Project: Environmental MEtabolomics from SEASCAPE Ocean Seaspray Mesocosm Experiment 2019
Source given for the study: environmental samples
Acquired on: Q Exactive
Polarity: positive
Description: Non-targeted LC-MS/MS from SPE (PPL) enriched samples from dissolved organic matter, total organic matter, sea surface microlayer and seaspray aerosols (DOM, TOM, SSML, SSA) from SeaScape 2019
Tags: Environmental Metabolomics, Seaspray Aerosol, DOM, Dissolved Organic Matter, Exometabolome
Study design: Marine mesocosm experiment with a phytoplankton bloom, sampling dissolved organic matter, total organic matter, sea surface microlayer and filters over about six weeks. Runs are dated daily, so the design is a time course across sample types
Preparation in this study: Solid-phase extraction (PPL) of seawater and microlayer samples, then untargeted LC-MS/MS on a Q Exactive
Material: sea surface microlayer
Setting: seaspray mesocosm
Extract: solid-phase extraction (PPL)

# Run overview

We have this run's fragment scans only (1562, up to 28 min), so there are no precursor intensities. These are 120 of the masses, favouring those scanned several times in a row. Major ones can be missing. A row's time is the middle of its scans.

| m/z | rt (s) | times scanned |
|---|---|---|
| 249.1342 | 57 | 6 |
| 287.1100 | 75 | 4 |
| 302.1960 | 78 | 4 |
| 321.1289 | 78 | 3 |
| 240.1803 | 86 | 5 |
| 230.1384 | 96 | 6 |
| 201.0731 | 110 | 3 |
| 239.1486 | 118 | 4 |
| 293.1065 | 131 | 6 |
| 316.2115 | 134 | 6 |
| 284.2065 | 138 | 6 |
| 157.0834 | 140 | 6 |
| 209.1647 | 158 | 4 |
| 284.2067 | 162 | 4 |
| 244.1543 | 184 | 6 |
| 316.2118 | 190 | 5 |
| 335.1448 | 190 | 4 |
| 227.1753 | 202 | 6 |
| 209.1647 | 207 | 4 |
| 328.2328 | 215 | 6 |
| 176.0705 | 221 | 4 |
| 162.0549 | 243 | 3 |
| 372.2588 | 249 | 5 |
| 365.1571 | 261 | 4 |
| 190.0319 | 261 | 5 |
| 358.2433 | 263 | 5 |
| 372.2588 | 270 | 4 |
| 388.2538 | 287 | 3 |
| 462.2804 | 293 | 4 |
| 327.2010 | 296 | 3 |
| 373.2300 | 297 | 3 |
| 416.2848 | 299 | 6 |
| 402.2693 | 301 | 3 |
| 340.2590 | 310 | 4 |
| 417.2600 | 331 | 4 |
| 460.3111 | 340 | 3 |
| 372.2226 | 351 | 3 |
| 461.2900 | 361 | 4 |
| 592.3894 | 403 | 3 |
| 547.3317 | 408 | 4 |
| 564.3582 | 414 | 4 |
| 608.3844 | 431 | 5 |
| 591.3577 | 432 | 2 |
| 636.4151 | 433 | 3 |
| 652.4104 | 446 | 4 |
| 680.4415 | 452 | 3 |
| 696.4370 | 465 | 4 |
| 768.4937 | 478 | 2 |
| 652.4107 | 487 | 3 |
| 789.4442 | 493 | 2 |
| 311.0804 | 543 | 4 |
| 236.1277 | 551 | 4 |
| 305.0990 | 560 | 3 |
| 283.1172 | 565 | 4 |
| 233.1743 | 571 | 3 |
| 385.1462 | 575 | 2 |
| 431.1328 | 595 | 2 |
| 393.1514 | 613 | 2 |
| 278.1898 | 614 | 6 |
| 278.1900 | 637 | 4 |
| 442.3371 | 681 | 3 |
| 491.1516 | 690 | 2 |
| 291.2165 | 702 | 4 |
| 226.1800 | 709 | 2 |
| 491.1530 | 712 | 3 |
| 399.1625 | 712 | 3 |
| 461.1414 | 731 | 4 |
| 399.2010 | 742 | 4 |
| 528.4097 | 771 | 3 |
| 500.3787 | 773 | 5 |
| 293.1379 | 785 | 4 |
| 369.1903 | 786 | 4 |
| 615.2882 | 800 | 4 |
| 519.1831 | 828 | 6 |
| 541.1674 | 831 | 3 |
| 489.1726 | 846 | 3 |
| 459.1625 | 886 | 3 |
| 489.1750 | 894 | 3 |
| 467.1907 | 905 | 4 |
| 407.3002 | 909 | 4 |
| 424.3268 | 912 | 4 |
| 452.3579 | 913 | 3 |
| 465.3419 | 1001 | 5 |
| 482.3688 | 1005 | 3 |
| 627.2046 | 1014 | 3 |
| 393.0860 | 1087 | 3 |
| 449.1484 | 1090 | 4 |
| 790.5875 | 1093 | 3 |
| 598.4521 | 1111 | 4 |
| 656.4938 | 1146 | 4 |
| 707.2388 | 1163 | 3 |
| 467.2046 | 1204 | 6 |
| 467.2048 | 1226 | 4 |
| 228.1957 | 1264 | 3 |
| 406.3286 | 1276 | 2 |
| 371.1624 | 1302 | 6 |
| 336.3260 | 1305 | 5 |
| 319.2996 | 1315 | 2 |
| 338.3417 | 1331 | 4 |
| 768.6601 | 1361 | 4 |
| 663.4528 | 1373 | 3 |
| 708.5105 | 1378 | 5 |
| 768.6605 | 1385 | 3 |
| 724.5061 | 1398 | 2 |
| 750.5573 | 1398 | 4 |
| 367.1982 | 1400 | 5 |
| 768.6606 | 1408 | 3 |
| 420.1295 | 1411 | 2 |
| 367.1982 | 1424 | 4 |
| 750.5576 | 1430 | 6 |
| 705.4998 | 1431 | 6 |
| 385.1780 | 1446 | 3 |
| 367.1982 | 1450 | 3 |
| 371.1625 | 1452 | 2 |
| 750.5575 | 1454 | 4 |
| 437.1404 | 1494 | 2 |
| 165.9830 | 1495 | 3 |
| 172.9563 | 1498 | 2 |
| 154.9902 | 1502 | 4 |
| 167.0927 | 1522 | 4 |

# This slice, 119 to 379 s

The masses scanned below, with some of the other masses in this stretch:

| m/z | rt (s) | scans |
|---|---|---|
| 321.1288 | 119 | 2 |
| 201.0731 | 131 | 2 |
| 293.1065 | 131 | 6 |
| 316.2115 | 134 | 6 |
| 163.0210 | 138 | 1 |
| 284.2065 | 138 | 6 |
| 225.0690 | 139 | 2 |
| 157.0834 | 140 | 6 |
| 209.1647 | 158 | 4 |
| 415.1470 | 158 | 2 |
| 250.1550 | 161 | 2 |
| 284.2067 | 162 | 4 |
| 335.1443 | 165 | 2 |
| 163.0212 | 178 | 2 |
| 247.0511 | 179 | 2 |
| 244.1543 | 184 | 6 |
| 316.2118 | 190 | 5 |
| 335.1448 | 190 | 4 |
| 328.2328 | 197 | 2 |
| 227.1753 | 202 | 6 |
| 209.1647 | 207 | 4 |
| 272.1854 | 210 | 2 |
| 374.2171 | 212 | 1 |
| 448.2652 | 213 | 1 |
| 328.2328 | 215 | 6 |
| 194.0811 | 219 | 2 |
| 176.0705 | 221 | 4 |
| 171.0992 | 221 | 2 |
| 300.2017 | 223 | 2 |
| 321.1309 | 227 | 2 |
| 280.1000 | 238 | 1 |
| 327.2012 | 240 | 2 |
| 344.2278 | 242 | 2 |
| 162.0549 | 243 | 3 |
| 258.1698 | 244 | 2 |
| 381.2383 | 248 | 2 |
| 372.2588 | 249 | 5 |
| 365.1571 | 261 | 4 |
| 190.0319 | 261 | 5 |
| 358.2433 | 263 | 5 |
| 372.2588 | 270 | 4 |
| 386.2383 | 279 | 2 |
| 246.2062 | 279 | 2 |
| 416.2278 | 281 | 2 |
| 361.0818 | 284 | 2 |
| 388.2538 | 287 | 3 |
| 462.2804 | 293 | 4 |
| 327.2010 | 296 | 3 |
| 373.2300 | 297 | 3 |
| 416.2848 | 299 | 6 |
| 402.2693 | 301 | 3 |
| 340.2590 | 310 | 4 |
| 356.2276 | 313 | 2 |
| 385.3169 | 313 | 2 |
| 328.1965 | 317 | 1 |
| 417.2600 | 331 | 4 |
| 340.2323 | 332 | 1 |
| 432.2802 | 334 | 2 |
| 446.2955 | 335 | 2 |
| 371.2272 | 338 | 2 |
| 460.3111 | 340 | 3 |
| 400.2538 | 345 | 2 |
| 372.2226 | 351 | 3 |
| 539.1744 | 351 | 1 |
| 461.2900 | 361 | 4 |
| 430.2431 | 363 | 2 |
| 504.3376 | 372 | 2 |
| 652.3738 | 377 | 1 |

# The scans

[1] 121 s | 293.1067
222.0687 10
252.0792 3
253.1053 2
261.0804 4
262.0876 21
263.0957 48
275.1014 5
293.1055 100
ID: Precursor loses CH2O to 263.0957. Formula candidates: C13H17N4O2S+ 0.82. Top candidate: [M+H]+ of C13H16N4O2S. Under C13H17N4O2S+: fragment formulas: 263.0957 C12H15N4OS+, 261.0804 C12H13N4OS+, 252.0792 C11H14N3O2S+, 222.0687 C10H12N3OS+.

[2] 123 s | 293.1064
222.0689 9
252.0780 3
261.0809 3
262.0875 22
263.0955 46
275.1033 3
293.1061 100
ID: Precursor loses CH2O to 263.0955. Formula candidates: C13H17N4O2S+ 0.79. Top candidate: [M+H]+ of C13H16N4O2S. Under C13H17N4O2S+: peaks explained: 263.0955 C12H15N4OS+, 222.0689 C10H12N3OS+.

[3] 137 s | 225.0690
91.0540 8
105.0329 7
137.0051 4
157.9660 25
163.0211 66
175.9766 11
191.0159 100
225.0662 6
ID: Tentative composition C10H13N2O2S+. Some main peaks are unassigned, so the spectrum may be mixed.

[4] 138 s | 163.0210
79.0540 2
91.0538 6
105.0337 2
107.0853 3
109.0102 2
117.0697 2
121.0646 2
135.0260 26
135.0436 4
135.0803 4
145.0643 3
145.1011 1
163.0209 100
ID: Tentative composition C9H7OS+.
Peak assignments: 163.0209: precursor; 135.0260: C8H7S+ loss of CO; 109.0102: C6H5S+ loss of C3H2O; 105.0337: C7H5O+ loss of C2H2S; 91.0538: C7H7+ loss of C2OS

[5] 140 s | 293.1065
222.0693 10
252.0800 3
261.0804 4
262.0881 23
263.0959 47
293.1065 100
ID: Formula only (level 4): C13H16N4O2S, [M+H]+.
Peak assignments: 293.1065: precursor; 263.0959: C12H15N4OS+ loss of CH2O; 262.0881: C12H14N4OS+•; 261.0804: C12H13N4OS+ loss of CH4O; 252.0800: C11H14N3O2S+ loss of C2H3N; 222.0693: C10H12N3OS+ loss of C3H5NO

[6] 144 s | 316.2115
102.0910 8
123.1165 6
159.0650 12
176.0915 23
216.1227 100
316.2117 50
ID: [M+H]+ of C16H29NO5; best candidate, uncertain: COC(=O)CCC(=O)OCCN1C(C)(C)CC(O)CC1(C)C.
Chance of each structure for C16H29NO5 [M+H]+: COC(=O)CCC(=O)OCCN1C(C)(C)CC(O)CC1(C)C: 66%; C=C(CC(=O)OC)OOCCN1C(C)(C)CC(O)CC1(C)C: 6%; COC(=O)CCC(=O)OCCN1C(C)(C)CCC(O)C1(C)C: 3%; other: 25%
Peak assignments: 316.2117: precursor; 216.1227: C10H18NO4+ loss of C6H12O; 176.0915: C7H14NO4+ loss of C9H16O; 159.0650: C7H11O4+ loss of C9H19NO; 123.1165: C9H15+ loss of C7H15NO5; 102.0910: C5H12NO+

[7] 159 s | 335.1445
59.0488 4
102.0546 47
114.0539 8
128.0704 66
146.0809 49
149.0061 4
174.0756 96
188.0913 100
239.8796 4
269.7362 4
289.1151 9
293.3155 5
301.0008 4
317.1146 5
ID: Likely formula C13H22N2O8 ([M+H]+, ion C13H23N2O8+).
Chance of each structure for C13H22N2O8 [M+H]+: COC(=O)CN(CCN(CC(=O)OC)CC(=O)OC)CC(=O)O: 31%; other: 69%
Peak assignments: 188.0913: C8H14NO4+ loss of C5H9NO4; 174.0756: C7H12NO4+ loss of C6H11NO4; 146.0809: C6H12NO3+ loss of C7H11NO5; 128.0704: C6H10NO2+; 114.0539: C5H8NO2+; 102.0546: C4H8NO2+; 59.0488: C3H7O+

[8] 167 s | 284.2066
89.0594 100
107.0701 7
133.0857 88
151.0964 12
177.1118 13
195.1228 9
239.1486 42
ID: [M+NH4]+ of C12H26O6; best candidate, uncertain: 3,6,9,12,15-Pentaoxaheptadecan-1-ol, CCOCCOCCOCCOCCOCCO. Class: Organooxygen compounds.
Chance of each structure for C12H26O6 [M+NH4]+: 3,6,9,12,15-Pentaoxaheptadecan-1-ol, CCOCCOCCOCCOCCOCCO: 54%; other: 46%
Peak assignments: 239.1486: C10H23O6+ loss of C2H7N; 195.1228: C8H19O5+ loss of C4H11NO; 151.0964: C6H15O4+ loss of C6H15NO2; 133.0857: C6H13O3+; 107.0701: C4H11O3+ loss of C8H19NO3; 89.0594: C4H9O2+

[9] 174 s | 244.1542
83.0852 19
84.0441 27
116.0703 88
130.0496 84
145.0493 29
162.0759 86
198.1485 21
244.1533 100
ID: Composition C12H22NO4+; not identified further.
Peak assignments: 244.1533: precursor; 198.1485: C11H20NO2+ loss of CH2O2; 162.0759: C6H12NO4+ loss of C6H10; 145.0493: C6H9O4+ loss of C6H13N; 130.0496: C5H8NO3+ loss of C7H14O; 116.0703: C5H10NO2+ loss of C7H12O2; 84.0441: C4H6NO+ loss of C8H16O3; 83.0852: C6H11+ loss of C6H11NO4

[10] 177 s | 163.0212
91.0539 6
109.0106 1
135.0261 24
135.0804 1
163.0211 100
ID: Tentative composition C9H7OS+.
Peak assignments: 163.0211: precursor; 135.0261: C8H7S+ loss of CO; 109.0106: C6H5S+ loss of C3H2O; 91.0539: C7H7+ loss of C2OS

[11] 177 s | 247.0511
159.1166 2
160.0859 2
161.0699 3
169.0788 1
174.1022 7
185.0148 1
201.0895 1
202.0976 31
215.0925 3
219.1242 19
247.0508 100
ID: No annotation.

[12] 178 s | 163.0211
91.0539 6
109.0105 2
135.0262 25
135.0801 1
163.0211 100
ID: Tentative composition C9H7OS+.
Peak assignments: 163.0211: precursor; 135.0262: C8H7S+ loss of CO; 109.0105: C6H5S+ loss of C3H2O; 91.0539: C7H7+ loss of C2OS

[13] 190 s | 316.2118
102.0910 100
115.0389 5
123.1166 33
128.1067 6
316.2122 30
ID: Likely formula C16H29NO5 ([M+H]+, ion C16H30NO5+). Class: Fatty Acyls.
Chance of each structure for C16H29NO5 [M+H]+: COC(=O)CCC(=O)OCCN1C(C)(C)CC(O)CC1(C)C: 11%; CC1(C)CC(OC(=O)CCCC(=O)O)CC(C)(C)N1CCO (in silico): 3%; COC(=O)CCC(=O)OC1CC(C)(C)N(CCO)C(C)(C)C1 (in silico): 3%; other: 83%
Peak assignments: 316.2122: precursor; 128.1067: C7H14NO+ loss of C9H16O4; 123.1166: C9H15+ loss of C7H15NO5; 115.0389: C5H7O3+; 102.0910: C5H12NO+

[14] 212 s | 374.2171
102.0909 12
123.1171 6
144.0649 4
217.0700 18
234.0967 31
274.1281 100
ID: Tentative composition C18H32NO7+.
Peak assignments: 274.1281: C12H20NO6+ loss of C6H12O; 234.0967: C9H16NO6+ loss of C9H16O; 217.0700: C9H13O6+ loss of C9H19NO; 144.0649: C6H10NO3+; 123.1171: C9H15+; 102.0909: C5H12NO+

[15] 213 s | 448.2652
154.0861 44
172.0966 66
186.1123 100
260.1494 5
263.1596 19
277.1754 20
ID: Tentative composition C20H38N3O8+.
Peak assignments: 277.1754: C12H25N2O5+ loss of C8H13NO3; 263.1596: C11H23N2O5+ loss of C9H15NO3; 260.1494: C12H22NO5+ loss of C8H16N2O3; 186.1123: C9H16NO3+; 172.0966: C8H14NO3+; 154.0861: C8H12NO2+

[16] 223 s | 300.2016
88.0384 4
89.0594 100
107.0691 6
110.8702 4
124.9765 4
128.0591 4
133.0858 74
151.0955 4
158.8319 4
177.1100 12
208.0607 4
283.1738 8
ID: C12H26O7, seen as [M+NH4]+; assigned to Hexaethylene glycol, OCCOCCOCCOCCOCCOCCO.
Chance of each structure for C12H26O7 [M+NH4]+: Hexaethylene glycol, OCCOCCOCCOCCOCCOCCO: 92%; other: 8%
Peak assignments: 283.1738: C12H27O7+ loss of NH3; 151.0955: C6H15O4+ (*OCCOCCOCCO); 133.0858: C6H13O3+ (*CCOCCOCCO); 107.0691: C4H11O3+ (*OCCOCCO); 89.0594: C4H9O2+ (*CCOCCO)

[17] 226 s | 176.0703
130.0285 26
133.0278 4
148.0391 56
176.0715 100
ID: Composition C10H10NO2+; not identified further.
Peak assignments: 176.0715: precursor; 148.0391: C8H6NO2+ loss of C2H4; 133.0278: C8H5O2+ loss of C2H5N

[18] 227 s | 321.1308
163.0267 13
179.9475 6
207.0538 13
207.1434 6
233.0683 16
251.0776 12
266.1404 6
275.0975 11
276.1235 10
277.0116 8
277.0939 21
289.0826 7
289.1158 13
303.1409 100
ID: Comes out with scan 16, and together they fit one molecule, C12H26O7, as [M+NH4]+ there and [M+K]+ here. The ion is then C12H26KO7+.

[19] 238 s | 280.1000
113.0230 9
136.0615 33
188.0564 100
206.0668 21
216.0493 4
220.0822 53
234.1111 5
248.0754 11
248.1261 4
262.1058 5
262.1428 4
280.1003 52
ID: Small ions: 136.0615 C5H6N5+, 113.0230 C5H5O3+. Often a marker: 136.0615 (protonated adenine); isomers are possible.

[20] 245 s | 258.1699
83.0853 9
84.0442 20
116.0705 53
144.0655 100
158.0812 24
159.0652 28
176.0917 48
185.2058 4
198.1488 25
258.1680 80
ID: Likely formula C13H23NO4 ([M+H]+, ion C13H24NO4+).
Chance of each structure for C13H23NO4 [M+H]+: COC(=O)CCC(NC1CCCCC1)C(=O)OC (in silico): 19%; other: 81%
Peak assignments: 258.1680: precursor; 198.1488: C11H20NO2+ loss of C2H4O2; 176.0917: C7H14NO4+ loss of C6H10; 159.0652: C7H11O4+ loss of C6H13N; 158.0812: C7H12NO3+ loss of C6H12O; 144.0655: C6H10NO3+ loss of C7H14O; 116.0705: C5H10NO2+ loss of C8H14O2; 84.0442: C4H6NO+ loss of C9H18O3; 83.0853: C6H11+ loss of C7H13NO4

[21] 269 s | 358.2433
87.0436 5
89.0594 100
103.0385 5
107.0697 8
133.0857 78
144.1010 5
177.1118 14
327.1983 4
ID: Likely formula C15H32O8 ([M+NH4]+, ion C15H36NO8+).
Peak assignments: 177.1118: C8H17O4+; 133.0857: C6H13O3+; 107.0697: C4H11O3+; 103.0385: C4H7O3+; 89.0594: C4H9O2+; 87.0436: C4H7O2+

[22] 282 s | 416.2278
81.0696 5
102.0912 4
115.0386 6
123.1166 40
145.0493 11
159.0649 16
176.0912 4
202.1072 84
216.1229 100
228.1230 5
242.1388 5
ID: Composition C20H34NO8+; not identified further.
Peak assignments: 242.1388: C12H20NO4+ loss of C8H14O4; 228.1230: C11H18NO4+ loss of C9H16O4; 216.1229: C10H18NO4+; 202.1072: C9H16NO4+; 176.0912: C7H14NO4+; 159.0649: C7H11O4+; 145.0493: C6H9O4+; 123.1166: C9H15+; 115.0386: C5H7O3+; 102.0912: C5H12NO+; 81.0696: C6H9+

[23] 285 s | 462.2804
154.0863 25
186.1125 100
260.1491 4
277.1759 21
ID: Small ions: 154.0863 C8H12NO2+. Formula candidates: C21H40N3O8+ 0.38.

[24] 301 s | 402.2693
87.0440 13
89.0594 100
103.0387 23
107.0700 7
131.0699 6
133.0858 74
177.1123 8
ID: Likely formula C17H36O9 ([M+NH4]+, ion C17H40NO9+).
Chance of each structure for C17H36O9 [M+NH4]+: COCCOCCOCCOCCOCCOCCOCCOCCO: 23%; OCCOCCOCCOCCCOCCOCCOCCOCCO (in silico): 6%; OCCOCCOCCCOCCOCCOCCOCCOCCO (in silico): 3%; other: 68%
Peak assignments: 177.1123: C8H17O4+; 133.0858: C6H13O3+; 131.0699: C6H11O3+; 107.0700: C4H11O3+; 103.0387: C4H7O3+; 89.0594: C4H9O2+; 87.0440: C4H7O2+

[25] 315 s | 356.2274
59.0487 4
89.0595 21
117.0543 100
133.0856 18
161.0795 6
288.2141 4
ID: Likely formula C15H30O8 ([M+NH4]+, ion C15H34NO8+). This scan alone may not settle the call.
Peak assignments: 161.0795: C7H13O4+; 133.0856: C6H13O3+; 117.0543: C5H9O3+; 89.0595: C4H9O2+; 59.0487: C3H7O+

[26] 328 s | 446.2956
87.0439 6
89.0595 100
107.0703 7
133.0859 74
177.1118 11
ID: Likely formula C19H40O10 ([M+NH4]+, ion C19H44NO10+). Class: Organooxygen compounds.
Chance of each structure for C19H40O10 [M+NH4]+: CC(O)COCCOCCOCCOCCOCCOCCOCCOCCO: 27%; CC(CO)OCCOCCOCCOCCOCCOCCOCCOCCO (in silico): 9%; nonaethylene glycol monomethyl ether, COCCOCCOCCOCCOCCOCCOCCOCCOCCO: 7%; OCCCOCCOCCOCCOCCOCCOCCOCCOCCO (in silico): 4%; other: 53%
Peak assignments: 177.1118: C8H17O4+; 133.0859: C6H13O3+; 107.0703: C4H11O3+; 89.0595: C4H9O2+; 87.0439: C4H7O2+

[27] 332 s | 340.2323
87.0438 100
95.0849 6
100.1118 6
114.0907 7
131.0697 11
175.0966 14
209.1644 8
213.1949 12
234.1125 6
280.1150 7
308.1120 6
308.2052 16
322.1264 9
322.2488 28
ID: Precursor loses CH4O to 308.2052. Small ions: 131.0697 C6H11O3+, 114.0907 C6H12NO+, 100.1118 C6H14N+, 95.0849 C7H11+, 87.0438 C4H7O2+. Formula candidates: C15H34NO7+ 0.19.

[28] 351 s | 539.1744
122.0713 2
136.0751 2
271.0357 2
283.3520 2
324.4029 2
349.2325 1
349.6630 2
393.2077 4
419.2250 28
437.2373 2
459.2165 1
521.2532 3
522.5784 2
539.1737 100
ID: Small ions: 136.0751 C8H10NO+, 122.0713 C6H8N3+.

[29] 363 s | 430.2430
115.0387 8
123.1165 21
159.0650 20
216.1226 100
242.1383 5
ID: Composition C21H36NO8+; not identified further.
Peak assignments: 242.1383: C12H20NO4+ loss of C9H16O4; 216.1226: C10H18NO4+; 159.0650: C7H11O4+; 123.1165: C9H15+; 115.0387: C5H7O3+

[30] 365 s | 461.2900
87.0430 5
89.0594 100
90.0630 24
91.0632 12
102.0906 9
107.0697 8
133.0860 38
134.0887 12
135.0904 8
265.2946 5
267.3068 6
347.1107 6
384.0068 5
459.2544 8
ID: Small ions: 133.0860 C6H13O3+, 107.0697 C4H11O3+, 102.0906 C5H12NO+, 89.0594 C4H9O2+. Often a marker: 133.0860 (polyethylene glycol unit), 89.0594 (polyethylene glycol unit); isomers are possible. Formula candidates: C27H41O6+ 0.11.

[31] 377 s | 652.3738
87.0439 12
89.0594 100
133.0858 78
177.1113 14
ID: Likely formula C27H54O16 ([M+NH4]+, ion C27H58NO16+).
Chance of each structure for C27H54O16 [M+NH4]+: OCCOCCOCCOCCOCCOCCOCCOCCOCCOCCOCCOC1OCC(O)C(O)C1O (in silico): 13%; OCCOCCOCCOCCOCCOCCOCCOCCOCCOCCOCCOC1OC(CO)C(O)C1O (in silico): 3%; COC(=O)C(O)C(O)COCCOCCOCCOCCOCCOCCOCCOCCOCCOCCOCCO (in silico): 3%; other: 81%
Peak assignments: 177.1113: C8H17O4+; 133.0858: C6H13O3+; 89.0594: C4H9O2+; 87.0439: C4H7O2+

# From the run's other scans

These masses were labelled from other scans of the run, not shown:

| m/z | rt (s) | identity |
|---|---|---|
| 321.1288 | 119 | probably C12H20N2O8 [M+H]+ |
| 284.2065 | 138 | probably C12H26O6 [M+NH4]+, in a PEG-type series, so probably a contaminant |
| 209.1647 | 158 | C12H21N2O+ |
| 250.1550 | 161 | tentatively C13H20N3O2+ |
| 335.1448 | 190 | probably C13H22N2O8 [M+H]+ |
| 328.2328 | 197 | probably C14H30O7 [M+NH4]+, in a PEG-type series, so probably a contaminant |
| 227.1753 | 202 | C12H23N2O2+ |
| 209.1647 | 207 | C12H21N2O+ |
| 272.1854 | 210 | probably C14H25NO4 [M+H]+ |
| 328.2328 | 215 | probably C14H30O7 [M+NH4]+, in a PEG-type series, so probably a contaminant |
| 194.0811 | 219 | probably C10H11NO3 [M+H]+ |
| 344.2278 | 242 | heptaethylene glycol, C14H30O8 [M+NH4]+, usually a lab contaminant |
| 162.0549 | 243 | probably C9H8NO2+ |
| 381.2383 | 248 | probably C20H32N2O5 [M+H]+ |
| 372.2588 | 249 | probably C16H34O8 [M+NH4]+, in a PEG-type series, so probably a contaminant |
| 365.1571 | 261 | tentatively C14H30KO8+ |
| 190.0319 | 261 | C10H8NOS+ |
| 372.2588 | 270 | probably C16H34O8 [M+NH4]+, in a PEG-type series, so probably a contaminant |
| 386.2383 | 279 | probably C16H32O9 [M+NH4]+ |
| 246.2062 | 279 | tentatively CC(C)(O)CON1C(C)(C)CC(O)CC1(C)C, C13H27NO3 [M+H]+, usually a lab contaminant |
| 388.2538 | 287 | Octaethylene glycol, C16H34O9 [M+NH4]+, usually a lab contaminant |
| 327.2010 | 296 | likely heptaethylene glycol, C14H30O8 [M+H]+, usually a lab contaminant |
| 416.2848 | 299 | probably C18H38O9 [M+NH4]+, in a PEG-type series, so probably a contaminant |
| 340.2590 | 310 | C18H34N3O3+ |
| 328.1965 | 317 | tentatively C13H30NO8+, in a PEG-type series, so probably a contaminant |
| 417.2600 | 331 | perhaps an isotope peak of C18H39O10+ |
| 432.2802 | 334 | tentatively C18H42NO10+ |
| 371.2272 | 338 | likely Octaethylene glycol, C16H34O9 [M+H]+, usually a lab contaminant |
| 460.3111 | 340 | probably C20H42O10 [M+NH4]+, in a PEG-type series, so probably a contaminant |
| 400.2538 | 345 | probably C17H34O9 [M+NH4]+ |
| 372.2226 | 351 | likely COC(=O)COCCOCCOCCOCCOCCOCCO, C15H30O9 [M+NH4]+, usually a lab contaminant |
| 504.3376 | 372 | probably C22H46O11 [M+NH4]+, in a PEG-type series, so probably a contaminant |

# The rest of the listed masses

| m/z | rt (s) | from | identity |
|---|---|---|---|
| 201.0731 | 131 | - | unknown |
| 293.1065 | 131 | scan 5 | probably C13H16N4O2S [M+H]+ |
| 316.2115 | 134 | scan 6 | tentatively COC(=O)CCC(=O)OCCN1C(C)(C)CC(O)CC1(C)C, C16H29NO5 [M+H]+, usually a lab contaminant |
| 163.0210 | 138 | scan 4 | tentatively C9H7OS+ |
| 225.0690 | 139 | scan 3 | tentatively C10H13N2O2S+ (the spectrum may be mixed) |
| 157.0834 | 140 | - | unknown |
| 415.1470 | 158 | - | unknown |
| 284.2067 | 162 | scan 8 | tentatively 3,6,9,12,15-Pentaoxaheptadecan-1-ol, C12H26O6 [M+NH4]+, usually a lab contaminant |
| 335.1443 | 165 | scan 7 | probably C13H22N2O8 [M+H]+ |
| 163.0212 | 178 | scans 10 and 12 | tentatively C9H7OS+ |
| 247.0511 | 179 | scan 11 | unknown |
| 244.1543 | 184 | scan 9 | C12H22NO4+ |
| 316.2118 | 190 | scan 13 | probably C16H29NO5 [M+H]+ |
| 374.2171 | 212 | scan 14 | tentatively C18H32NO7+ |
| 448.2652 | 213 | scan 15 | tentatively C20H38N3O8+ |
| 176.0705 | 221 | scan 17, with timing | probably [M+H-H2O]+ of the molecule that gives 194.0811 (C10H11NO3) |
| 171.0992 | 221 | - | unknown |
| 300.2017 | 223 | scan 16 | Hexaethylene glycol, C12H26O7 [M+NH4]+, usually a lab contaminant |
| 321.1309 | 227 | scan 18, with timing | probably [M+K]+ of the molecule that gives 300.2017 (Hexaethylene glycol), usually a lab contaminant |
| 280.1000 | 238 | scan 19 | unknown |
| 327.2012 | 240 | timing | probably [M+H]+ of the molecule that gives 344.2278 (heptaethylene glycol), usually a lab contaminant |
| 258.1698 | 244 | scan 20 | probably C13H23NO4 [M+H]+ |
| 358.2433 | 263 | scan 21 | probably C15H32O8 [M+NH4]+, in a PEG-type series, so probably a contaminant |
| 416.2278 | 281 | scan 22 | C20H34NO8+ |
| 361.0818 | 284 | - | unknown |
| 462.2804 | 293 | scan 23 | unknown |
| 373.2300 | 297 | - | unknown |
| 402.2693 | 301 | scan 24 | probably C17H36O9 [M+NH4]+, in a PEG-type series, so probably a contaminant |
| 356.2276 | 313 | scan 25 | probably C15H30O8 [M+NH4]+ |
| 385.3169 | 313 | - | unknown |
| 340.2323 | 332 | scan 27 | unknown |
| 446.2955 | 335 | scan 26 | probably C19H40O10 [M+NH4]+, in a PEG-type series, so probably a contaminant |
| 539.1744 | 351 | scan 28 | unknown |
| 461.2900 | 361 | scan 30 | unknown |
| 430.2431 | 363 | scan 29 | C21H36NO8+ |
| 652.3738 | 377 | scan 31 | probably C27H54O16 [M+NH4]+ |

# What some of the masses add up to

- At 219 s, 2 masses probably come from one molecule, C10H11NO3: 194.0811 [M+H]+ and 176.0705 [M+H-H2O]+.
- At 223 s, 2 masses probably come from one molecule, Hexaethylene glycol (C12H26O7), usually a lab contaminant: 300.2017 [M+NH4]+ and 321.1309 [M+K]+.
- At 242 s, 2 masses probably come from one molecule, heptaethylene glycol (C14H30O8), usually a lab contaminant: 344.2278 [M+NH4]+ and 327.2012 [M+H]+.